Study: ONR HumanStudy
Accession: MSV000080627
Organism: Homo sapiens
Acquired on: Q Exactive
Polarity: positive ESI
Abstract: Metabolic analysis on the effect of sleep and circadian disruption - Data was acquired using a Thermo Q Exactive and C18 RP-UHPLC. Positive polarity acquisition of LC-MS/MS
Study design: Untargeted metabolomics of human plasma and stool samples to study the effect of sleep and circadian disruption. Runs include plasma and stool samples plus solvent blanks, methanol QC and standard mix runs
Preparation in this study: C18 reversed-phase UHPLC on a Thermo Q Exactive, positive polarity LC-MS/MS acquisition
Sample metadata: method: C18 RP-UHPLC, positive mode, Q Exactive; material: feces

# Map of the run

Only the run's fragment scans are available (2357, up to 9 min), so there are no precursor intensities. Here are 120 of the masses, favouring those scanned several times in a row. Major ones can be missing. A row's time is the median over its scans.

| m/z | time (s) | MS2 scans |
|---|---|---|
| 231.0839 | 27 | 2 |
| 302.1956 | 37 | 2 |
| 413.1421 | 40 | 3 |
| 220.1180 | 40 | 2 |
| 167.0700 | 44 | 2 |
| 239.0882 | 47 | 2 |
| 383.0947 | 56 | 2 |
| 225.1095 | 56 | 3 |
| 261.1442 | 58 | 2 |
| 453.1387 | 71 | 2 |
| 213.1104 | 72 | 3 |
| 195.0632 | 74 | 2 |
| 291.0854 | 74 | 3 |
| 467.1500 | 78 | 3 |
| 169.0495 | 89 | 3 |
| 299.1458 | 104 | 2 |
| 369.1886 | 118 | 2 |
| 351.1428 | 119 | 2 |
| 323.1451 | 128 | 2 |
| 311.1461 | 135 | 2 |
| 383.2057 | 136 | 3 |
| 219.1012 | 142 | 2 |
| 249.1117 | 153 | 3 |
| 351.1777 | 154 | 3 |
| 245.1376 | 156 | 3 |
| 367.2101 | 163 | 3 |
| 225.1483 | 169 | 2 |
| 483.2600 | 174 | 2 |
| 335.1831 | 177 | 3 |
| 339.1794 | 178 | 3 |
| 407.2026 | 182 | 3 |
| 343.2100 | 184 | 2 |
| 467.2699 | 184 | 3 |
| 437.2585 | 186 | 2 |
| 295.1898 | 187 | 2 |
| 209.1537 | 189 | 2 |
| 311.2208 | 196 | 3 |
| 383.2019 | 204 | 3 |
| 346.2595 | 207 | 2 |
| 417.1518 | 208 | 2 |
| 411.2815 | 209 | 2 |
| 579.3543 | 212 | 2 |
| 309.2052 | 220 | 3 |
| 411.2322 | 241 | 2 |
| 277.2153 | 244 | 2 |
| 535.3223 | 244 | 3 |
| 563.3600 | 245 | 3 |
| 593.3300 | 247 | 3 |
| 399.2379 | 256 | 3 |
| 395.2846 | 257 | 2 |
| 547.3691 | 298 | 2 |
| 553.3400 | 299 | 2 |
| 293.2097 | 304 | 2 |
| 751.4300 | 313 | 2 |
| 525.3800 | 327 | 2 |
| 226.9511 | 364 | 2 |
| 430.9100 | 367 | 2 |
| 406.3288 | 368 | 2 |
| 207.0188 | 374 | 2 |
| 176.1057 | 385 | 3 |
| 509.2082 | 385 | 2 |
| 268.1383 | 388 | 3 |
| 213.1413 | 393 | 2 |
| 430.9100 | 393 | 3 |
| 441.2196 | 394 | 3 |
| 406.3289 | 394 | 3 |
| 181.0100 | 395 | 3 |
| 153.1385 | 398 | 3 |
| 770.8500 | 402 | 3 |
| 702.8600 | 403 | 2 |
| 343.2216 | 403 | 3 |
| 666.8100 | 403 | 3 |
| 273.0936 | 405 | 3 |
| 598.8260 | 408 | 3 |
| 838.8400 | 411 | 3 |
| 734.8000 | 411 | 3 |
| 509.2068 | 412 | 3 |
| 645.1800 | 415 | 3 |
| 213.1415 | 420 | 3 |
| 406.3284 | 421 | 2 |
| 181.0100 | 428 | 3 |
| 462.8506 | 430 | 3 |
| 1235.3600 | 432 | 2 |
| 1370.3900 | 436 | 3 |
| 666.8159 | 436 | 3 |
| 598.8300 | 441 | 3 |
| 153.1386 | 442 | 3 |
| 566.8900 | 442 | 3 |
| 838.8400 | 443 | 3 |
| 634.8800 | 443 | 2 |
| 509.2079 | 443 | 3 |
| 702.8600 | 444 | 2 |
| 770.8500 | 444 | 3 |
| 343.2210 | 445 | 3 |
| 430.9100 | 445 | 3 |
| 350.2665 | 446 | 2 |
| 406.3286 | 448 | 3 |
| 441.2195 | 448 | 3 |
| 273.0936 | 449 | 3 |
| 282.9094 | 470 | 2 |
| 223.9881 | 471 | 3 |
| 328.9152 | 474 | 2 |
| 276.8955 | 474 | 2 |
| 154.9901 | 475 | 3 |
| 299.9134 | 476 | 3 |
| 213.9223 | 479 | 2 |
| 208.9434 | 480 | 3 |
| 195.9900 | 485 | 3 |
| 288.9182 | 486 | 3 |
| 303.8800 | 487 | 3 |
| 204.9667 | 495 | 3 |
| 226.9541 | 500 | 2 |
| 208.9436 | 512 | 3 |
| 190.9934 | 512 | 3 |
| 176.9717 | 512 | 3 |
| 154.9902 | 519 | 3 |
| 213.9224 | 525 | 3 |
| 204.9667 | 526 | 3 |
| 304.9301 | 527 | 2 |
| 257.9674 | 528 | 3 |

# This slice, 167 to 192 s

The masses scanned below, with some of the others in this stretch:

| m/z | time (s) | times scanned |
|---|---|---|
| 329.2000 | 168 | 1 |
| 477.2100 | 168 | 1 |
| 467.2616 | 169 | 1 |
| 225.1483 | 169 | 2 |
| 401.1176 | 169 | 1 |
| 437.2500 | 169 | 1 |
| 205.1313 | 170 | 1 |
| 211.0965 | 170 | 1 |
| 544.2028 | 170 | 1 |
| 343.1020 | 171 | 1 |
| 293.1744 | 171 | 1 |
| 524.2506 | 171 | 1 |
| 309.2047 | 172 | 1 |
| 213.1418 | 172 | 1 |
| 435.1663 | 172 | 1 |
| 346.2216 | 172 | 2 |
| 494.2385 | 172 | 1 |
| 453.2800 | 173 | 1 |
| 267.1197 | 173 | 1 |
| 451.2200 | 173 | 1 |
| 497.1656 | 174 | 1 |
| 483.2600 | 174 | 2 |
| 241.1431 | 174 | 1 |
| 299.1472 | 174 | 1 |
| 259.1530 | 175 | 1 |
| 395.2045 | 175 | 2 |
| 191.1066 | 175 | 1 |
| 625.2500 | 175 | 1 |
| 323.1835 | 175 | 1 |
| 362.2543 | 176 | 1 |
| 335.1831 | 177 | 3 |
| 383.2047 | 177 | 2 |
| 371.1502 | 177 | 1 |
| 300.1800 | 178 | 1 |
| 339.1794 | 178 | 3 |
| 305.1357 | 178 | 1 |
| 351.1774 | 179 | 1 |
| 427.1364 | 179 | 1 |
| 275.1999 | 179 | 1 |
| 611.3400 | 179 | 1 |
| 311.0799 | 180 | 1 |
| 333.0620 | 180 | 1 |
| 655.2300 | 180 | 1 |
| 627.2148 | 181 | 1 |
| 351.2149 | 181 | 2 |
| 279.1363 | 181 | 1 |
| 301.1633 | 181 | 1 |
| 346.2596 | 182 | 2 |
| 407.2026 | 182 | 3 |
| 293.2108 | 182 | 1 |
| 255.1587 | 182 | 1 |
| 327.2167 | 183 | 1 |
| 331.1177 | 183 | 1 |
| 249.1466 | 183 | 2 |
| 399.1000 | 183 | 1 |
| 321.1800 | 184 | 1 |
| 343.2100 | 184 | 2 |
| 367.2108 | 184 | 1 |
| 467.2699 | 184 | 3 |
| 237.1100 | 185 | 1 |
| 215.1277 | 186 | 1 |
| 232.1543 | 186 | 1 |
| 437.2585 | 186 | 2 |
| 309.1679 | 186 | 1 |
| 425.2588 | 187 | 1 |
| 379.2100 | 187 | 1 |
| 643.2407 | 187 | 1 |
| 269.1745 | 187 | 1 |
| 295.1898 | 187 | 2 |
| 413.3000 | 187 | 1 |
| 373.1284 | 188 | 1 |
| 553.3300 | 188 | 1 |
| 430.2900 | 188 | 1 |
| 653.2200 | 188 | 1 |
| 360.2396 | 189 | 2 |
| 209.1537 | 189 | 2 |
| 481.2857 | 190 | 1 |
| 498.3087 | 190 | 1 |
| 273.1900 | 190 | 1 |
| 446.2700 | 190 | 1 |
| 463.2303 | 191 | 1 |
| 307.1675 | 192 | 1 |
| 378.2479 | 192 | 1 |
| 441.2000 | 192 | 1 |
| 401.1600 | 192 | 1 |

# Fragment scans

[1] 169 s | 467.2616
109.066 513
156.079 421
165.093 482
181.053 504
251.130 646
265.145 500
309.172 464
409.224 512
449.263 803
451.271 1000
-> No confident formula. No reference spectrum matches.

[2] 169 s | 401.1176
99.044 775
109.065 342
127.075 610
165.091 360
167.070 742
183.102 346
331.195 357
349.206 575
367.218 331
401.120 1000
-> Tentative formulas, best first: C25H18FO4+ 0.19. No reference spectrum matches.

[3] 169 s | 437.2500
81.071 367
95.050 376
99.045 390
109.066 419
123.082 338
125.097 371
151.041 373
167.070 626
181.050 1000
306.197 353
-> Low-mass fragments fit 109.066 C7H9O+, 99.045 C5H7O2+, 95.050 C6H7O+, 81.071 C6H9+. No confident formula. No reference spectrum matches.

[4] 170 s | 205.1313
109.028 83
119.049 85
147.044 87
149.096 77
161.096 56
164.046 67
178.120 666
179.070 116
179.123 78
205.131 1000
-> Losses from the precursor: HCN to 178.120. Best ion formula, uncertain: C10H18N2NaO+. Estimated probability 0.85.

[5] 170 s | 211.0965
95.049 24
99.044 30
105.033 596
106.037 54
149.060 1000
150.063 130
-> Likely 2-(2-Hydroxyethoxy)ethyl benzoate, O=C(OCCOCCO)c1ccccc1 (C11H14O4, [M+H]+). Estimated probability 0.76. Class: Benzene and substituted derivatives.
Possible structures for C11H14O4 [M+H]+ (probability): 0.76 2-(2-Hydroxyethoxy)ethyl benzoate, O=C(OCCOCCO)c1ccccc1 | 0.24 not listed

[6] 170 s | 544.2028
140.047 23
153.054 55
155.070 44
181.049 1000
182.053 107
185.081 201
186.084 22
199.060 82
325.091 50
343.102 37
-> [M+NH4]+ of C24H30O13; a weak lead is COc1cc(C(=O)OCC2OC(Oc3cc(OC)c(OC)c(OC)c3)C(O)C(O)C2O)cc(OC)c1O or something close to it. Estimated probability 0.53. Class: Tannins.
Possible structures for C24H30O13 [M+NH4]+ (probability): 0.38 COc1cc(C(=O)OCC2OC(Oc3cc(OC)c(OC)c(OC)c3)C(O)C(O)C2O)cc(OC)c1O | 0.62 not listed

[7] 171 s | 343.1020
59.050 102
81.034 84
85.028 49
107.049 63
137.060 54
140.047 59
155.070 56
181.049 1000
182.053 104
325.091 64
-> Losses from the precursor: C6H10O5 to 181.049. [M+H-H2O]+ of C15H20O10; a weak lead is COc1cc(C(=O)OCC2OC(O)C(O)C(O)C2O)cc(OC)c1O or something close to it. Estimated probability 0.50.

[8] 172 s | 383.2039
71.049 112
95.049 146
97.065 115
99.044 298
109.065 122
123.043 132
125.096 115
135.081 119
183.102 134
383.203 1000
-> Best ion formula, uncertain: C20H31O7+. A better scan would help confirm this. Estimated probability 0.76.

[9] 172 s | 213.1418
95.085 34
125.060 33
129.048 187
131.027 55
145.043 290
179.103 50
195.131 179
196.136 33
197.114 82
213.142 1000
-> Losses from the precursor: H2O to 195.131. Low-mass fragments fit 95.085 C7H11+. No confident formula. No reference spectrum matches.

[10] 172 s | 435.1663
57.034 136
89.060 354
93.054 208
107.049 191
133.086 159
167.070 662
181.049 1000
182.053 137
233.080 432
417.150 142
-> Likely formula C22H26O9 ([M+H]+, ion C22H27O9+). Estimated probability 0.87.
Possible structures for C22H26O9 [M+H]+ (probability): 0.50 Ciwujiatone, COc1cc(C(=O)C2COC(c3cc(OC)c(O)c(OC)c3)C2CO)cc(OC)c1O | 0.50 not listed

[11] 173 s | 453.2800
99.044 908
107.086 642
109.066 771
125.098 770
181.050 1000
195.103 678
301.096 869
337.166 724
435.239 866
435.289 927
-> Low-mass fragments fit 109.066 C7H9O+, 107.086 C8H11+. No confident formula. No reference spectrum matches.

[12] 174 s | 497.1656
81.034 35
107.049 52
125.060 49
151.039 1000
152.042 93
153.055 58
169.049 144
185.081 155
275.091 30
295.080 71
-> [M+H]+ of C23H28O12; a weak lead is COc1cc(C(=O)OCC2OC(Oc3cc(OC)c(OC)c(OC)c3)C(O)C(O)C2O)ccc1O or something close to it. Estimated probability 0.53. Class: Tannins.
Possible structures for C23H28O12 [M+H]+ (probability): 0.42 COc1cc(C(=O)OCC2OC(Oc3cc(OC)c(OC)c(OC)c3)C(O)C(O)C2O)ccc1O | 0.58 not listed

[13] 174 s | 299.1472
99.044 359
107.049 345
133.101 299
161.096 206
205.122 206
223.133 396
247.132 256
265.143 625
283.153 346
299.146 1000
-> Low-mass fragments fit 133.101 C10H13+. Tentative formulas, best first: C15H23O6+ 0.42. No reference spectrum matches.

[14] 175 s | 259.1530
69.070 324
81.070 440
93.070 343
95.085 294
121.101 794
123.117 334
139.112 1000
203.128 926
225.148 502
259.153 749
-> Likely formula C13H22O5 ([M+H]+, ion C13H23O5+). A better scan would help confirm this. Estimated probability 0.89.

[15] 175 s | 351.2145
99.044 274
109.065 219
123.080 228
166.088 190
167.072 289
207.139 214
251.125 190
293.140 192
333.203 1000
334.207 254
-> Losses from the precursor: H2O to 333.203. Tentative formulas, best first: C18H32NaO5+ 0.52. The first would be C18H32O5 as [M+Na]+. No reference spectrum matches.

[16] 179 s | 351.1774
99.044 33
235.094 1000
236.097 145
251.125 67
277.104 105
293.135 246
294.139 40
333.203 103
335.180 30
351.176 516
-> Likely formula C17H28O6 ([M+Na]+, ion C17H28NaO6+). Estimated probability 0.88.

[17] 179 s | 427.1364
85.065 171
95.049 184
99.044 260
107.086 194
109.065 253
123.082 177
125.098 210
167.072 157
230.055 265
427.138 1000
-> Likely formula C21H24O8 ([M+Na]+, ion C21H24NaO8+). Estimated probability 0.80.

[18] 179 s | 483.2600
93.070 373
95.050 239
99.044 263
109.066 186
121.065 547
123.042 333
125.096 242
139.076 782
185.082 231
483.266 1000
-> Low-mass fragments fit 109.066 C7H9O+, 95.050 C6H7O+, 93.070 C7H9+. No confident formula. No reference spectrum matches.

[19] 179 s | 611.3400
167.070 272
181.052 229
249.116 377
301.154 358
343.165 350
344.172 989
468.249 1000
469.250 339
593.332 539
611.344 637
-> Losses from the precursor: H2O to 593.332. No confident formula. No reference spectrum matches.

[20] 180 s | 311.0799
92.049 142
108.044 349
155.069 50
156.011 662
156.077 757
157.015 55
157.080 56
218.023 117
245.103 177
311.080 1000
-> Putatively Sulfadimethoxine (C12H14N4O4S, [M+H]+): c1(N)ccc(S(=O)(=O)Nc2cc(OC)nc(OC)n2)cc1 Alternative with the same formula: Sulfadoxine (COc1ncnc(NS(=O)(=O)c2ccc(N)cc2)c1OC). Belongs to Benzenoids > Benzene and substituted derivatives.

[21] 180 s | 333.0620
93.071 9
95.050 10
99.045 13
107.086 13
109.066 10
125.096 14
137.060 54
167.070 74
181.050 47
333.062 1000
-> Elutes with scan 20, and together they fit one molecule, C12H14N4O4S, as [M+H]+ there and [M+Na]+ here. Tentatively Sulfadimethoxine, COc1cc(NS(=O)(=O)c2ccc(N)cc2)nc(OC)n1 (C12H14N4O4S, [M+Na]+). This ion alone may not settle the call. Estimated probability 0.54.

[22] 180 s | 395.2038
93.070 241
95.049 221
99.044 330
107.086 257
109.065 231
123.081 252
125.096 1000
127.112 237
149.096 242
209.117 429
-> Low-mass fragments fit 107.086 C8H11+, 93.070 C7H9+. Tentative formulas, best first: C21H31O7+ 0.50; C19H32NaO7+ 0.39. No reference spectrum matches.

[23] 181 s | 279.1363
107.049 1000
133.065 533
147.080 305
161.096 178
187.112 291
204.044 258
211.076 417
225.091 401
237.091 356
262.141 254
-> Losses from the precursor: C3H6 to 237.091. Likely formula C19H18O2 ([M+H]+, ion C19H19O2+). A better scan would help confirm this. Estimated probability 0.81.
Possible structures for C19H18O2 [M+H]+ (probability): 0.33 Oc1ccc2cc1Oc1ccc(cc1)CCC=CC=CC2 | 0.03 Oc1ccc2cc1-c1cc(ccc1O)CCC=CC=CC2 | 0.64 not listed

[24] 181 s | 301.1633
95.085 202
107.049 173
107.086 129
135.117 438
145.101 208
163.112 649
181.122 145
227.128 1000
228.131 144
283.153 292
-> Losses from the precursor: H2O to 283.153. Likely formula C15H24O6 ([M+H]+, ion C15H25O6+). Estimated probability 0.73.

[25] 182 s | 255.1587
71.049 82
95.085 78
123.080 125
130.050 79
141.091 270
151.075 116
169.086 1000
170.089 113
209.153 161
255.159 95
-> Losses from the precursor: CH2O2 to 209.153. Likely formula C14H22O4 ([M+H]+, ion C14H23O4+). Estimated probability 0.89.

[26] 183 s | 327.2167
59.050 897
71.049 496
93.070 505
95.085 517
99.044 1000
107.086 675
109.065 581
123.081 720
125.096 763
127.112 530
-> Likely formula C18H30O5 ([M+H]+, ion C18H31O5+). Estimated probability 0.82.

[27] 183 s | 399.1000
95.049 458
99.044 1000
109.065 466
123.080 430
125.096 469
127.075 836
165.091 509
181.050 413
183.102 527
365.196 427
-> Tentative formulas, best first: C20H19N2O5S+ 0.11. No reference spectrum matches.

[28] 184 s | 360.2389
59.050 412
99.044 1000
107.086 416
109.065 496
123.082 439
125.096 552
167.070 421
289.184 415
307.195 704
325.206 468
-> Likely formula C18H30O6 ([M+NH4]+, ion C18H34NO6+). Estimated probability 0.79.

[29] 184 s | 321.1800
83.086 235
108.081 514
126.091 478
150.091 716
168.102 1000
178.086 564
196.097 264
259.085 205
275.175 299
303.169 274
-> Losses from the precursor: H2O to 303.169, CH2O2 to 275.175. Likely formula C17H24N2O4 ([M+H]+, ion C17H25N2O4+). Estimated probability 0.88.

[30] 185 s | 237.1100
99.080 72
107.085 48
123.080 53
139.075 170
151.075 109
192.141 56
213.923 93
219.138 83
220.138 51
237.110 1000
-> Likely formula C11H18O4 ([M+Na]+, ion C11H18NaO4+). This ion alone may not settle the call. Estimated probability 0.87.

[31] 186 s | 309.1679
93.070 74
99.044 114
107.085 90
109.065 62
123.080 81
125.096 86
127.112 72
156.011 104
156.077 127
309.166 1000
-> Low-mass fragments fit 107.085 C8H11+, 93.070 C7H9+. No confident formula. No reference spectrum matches.

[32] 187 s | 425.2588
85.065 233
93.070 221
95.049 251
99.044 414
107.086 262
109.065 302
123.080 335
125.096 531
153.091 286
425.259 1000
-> Low-mass fragments fit 107.086 C8H11+, 93.070 C7H9+. No confident formula. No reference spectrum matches.

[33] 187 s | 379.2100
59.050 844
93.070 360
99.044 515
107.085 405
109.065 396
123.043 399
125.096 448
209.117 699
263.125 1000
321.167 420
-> Low-mass fragments fit 107.085 C8H11+, 93.070 C7H9+, 59.050 C3H7O+. No confident formula. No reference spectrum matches.

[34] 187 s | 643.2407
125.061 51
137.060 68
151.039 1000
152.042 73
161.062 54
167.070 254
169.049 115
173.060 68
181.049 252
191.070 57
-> Likely formula C33H38O13 ([M+H]+, ion C33H39O13+). Estimated probability 0.84. Class: Tannins.

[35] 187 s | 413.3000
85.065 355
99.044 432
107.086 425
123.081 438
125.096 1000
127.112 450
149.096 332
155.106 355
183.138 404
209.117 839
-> Low-mass fragments fit 107.086 C8H11+. Tentative formulas, best first: C22H41N2O5+ 0.41; C25H42NaO3+ 0.16. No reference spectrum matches.

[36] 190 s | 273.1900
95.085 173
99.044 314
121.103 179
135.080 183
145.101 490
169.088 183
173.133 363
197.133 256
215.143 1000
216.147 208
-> Low-mass fragments fit 95.085 C7H11+. No confident formula. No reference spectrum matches.

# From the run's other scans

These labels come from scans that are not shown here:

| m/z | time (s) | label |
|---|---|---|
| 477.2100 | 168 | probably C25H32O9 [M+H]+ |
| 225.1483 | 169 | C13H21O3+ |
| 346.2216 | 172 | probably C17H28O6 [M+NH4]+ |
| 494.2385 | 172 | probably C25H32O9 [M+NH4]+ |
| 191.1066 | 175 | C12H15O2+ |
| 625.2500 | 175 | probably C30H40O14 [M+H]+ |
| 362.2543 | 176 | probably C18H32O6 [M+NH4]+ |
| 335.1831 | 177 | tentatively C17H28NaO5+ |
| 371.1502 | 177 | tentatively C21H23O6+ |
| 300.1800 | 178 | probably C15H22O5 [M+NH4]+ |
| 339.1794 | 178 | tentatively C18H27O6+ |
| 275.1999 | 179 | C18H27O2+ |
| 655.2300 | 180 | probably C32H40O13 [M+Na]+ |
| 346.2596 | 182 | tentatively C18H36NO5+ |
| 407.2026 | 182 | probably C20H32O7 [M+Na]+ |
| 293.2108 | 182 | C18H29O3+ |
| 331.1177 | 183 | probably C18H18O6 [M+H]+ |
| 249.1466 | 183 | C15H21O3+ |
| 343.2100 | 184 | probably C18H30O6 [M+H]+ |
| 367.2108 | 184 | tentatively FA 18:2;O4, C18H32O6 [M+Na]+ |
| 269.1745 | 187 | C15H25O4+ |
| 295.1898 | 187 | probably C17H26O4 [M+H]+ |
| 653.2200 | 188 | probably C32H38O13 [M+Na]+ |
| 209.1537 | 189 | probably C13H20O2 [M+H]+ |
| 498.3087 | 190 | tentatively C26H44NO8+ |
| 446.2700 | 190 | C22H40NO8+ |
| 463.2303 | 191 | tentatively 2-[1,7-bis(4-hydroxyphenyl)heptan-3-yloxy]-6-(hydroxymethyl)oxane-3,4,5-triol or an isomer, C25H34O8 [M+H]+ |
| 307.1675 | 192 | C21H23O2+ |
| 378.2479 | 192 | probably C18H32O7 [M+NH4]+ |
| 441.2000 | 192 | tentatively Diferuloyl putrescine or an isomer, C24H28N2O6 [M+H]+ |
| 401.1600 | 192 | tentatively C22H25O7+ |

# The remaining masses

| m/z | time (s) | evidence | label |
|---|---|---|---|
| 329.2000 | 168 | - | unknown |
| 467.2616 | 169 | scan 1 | unknown |
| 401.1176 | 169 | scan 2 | unknown |
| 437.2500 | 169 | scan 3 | unknown |
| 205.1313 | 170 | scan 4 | tentatively C10H18N2NaO+ |
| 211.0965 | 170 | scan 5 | likely 2-(2-Hydroxyethoxy)ethyl benzoate, C11H14O4 [M+H]+, usually a lab contaminant |
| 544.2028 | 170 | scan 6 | tentatively COc1cc(C(=O)OCC2OC(Oc3cc(OC)c(OC)c(OC)c3)C(O)C(O)C2O)cc(OC)c1O or an isomer, C24H30O13 [M+NH4]+ |
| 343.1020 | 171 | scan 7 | tentatively COc1cc(C(=O)OCC2OC(O)C(O)C(O)C2O)cc(OC)c1O or an isomer, C15H20O10 [M+H-H2O]+ |
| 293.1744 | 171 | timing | probably [M+H-2H2O]+ of the molecule that gives 346.2216 (C17H28O6) |
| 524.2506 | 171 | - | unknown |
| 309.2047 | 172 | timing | probably [M+H-2H2O]+ of the molecule that gives 362.2543 (C18H32O6) |
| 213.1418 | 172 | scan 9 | unknown |
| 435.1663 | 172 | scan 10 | probably C22H26O9 [M+H]+ |
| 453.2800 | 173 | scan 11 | unknown |
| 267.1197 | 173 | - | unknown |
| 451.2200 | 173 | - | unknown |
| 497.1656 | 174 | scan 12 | tentatively COc1cc(C(=O)OCC2OC(Oc3cc(OC)c(OC)c(OC)c3)C(O)C(O)C2O)ccc1O or an isomer, C23H28O12 [M+H]+ |
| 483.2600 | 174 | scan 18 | unknown |
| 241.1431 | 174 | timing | probably [M+H-H2O]+ of the molecule that gives 259.1530 (C13H22O5) |
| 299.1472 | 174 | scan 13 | unknown |
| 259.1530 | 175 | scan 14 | probably C13H22O5 [M+H]+ |
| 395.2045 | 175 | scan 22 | unknown |
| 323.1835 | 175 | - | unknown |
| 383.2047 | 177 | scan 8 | tentatively C20H31O7+ |
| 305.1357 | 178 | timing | probably [M+Na]+ of the molecule that gives 300.1800 (C15H22O5) |
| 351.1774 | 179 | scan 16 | probably C17H28O6 [M+Na]+ |
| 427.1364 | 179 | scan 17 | probably C21H24O8 [M+Na]+ |
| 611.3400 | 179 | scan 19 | unknown |
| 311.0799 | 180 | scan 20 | putatively Sulfadimethoxine or an isomer, C12H14N4O4S [M+H]+, often an added standard |
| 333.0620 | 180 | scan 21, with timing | probably [M+Na]+ of the molecule that gives 311.0799 (putatively Sulfadimethoxine or an isomer), often an added standard |
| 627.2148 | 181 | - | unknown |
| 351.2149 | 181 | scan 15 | unknown |
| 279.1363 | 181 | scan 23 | probably C19H18O2 [M+H]+ |
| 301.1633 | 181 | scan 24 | probably C15H24O6 [M+H]+ |
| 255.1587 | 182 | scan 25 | probably C14H22O4 [M+H]+ |
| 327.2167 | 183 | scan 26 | probably C18H30O5 [M+H]+ |
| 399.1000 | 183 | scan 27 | unknown |
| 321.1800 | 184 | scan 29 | probably C17H24N2O4 [M+H]+ |
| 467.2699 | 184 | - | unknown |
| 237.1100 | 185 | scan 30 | probably C11H18O4 [M+Na]+ |
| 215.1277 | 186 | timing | probably [M+H]+ of the molecule that gives 237.1100 (C11H18O4) |
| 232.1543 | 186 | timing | probably [M+NH4]+ of the molecule that gives 237.1100 (C11H18O4) |
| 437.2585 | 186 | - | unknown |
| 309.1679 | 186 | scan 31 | unknown |
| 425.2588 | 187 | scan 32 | unknown |
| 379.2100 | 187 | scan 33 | unknown |
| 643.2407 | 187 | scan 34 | probably C33H38O13 [M+H]+ |
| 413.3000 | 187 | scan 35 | unknown |
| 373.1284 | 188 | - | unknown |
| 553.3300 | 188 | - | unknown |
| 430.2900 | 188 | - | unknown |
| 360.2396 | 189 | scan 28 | probably C18H30O6 [M+NH4]+ |
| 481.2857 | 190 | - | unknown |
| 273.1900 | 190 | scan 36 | unknown |

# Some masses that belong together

- At 172 s, 2 masses probably come from one molecule, C17H28O6: 346.2216 [M+NH4]+ and 293.1744 [M+H-2H2O]+.
- At 175 s, 2 masses probably come from one molecule, C13H22O5: 259.1530 [M+H]+ and 241.1431 [M+H-H2O]+.
- At 176 s, 2 masses probably come from one molecule, C18H32O6: 362.2543 [M+NH4]+ and 309.2047 [M+H-2H2O]+.
- At 178 s, 2 masses probably come from one molecule, C15H22O5: 300.1800 [M+NH4]+ and 305.1357 [M+Na]+.
- At 180 s, 2 masses probably come from one molecule, putatively Sulfadimethoxine or an isomer (C12H14N4O4S), often an added standard: 311.0799 [M+H]+ and 333.0620 [M+Na]+.
- At 185 s, 3 masses probably come from one molecule, C11H18O4: 237.1100 [M+Na]+, 215.1277 [M+H]+ and 232.1543 [M+NH4]+.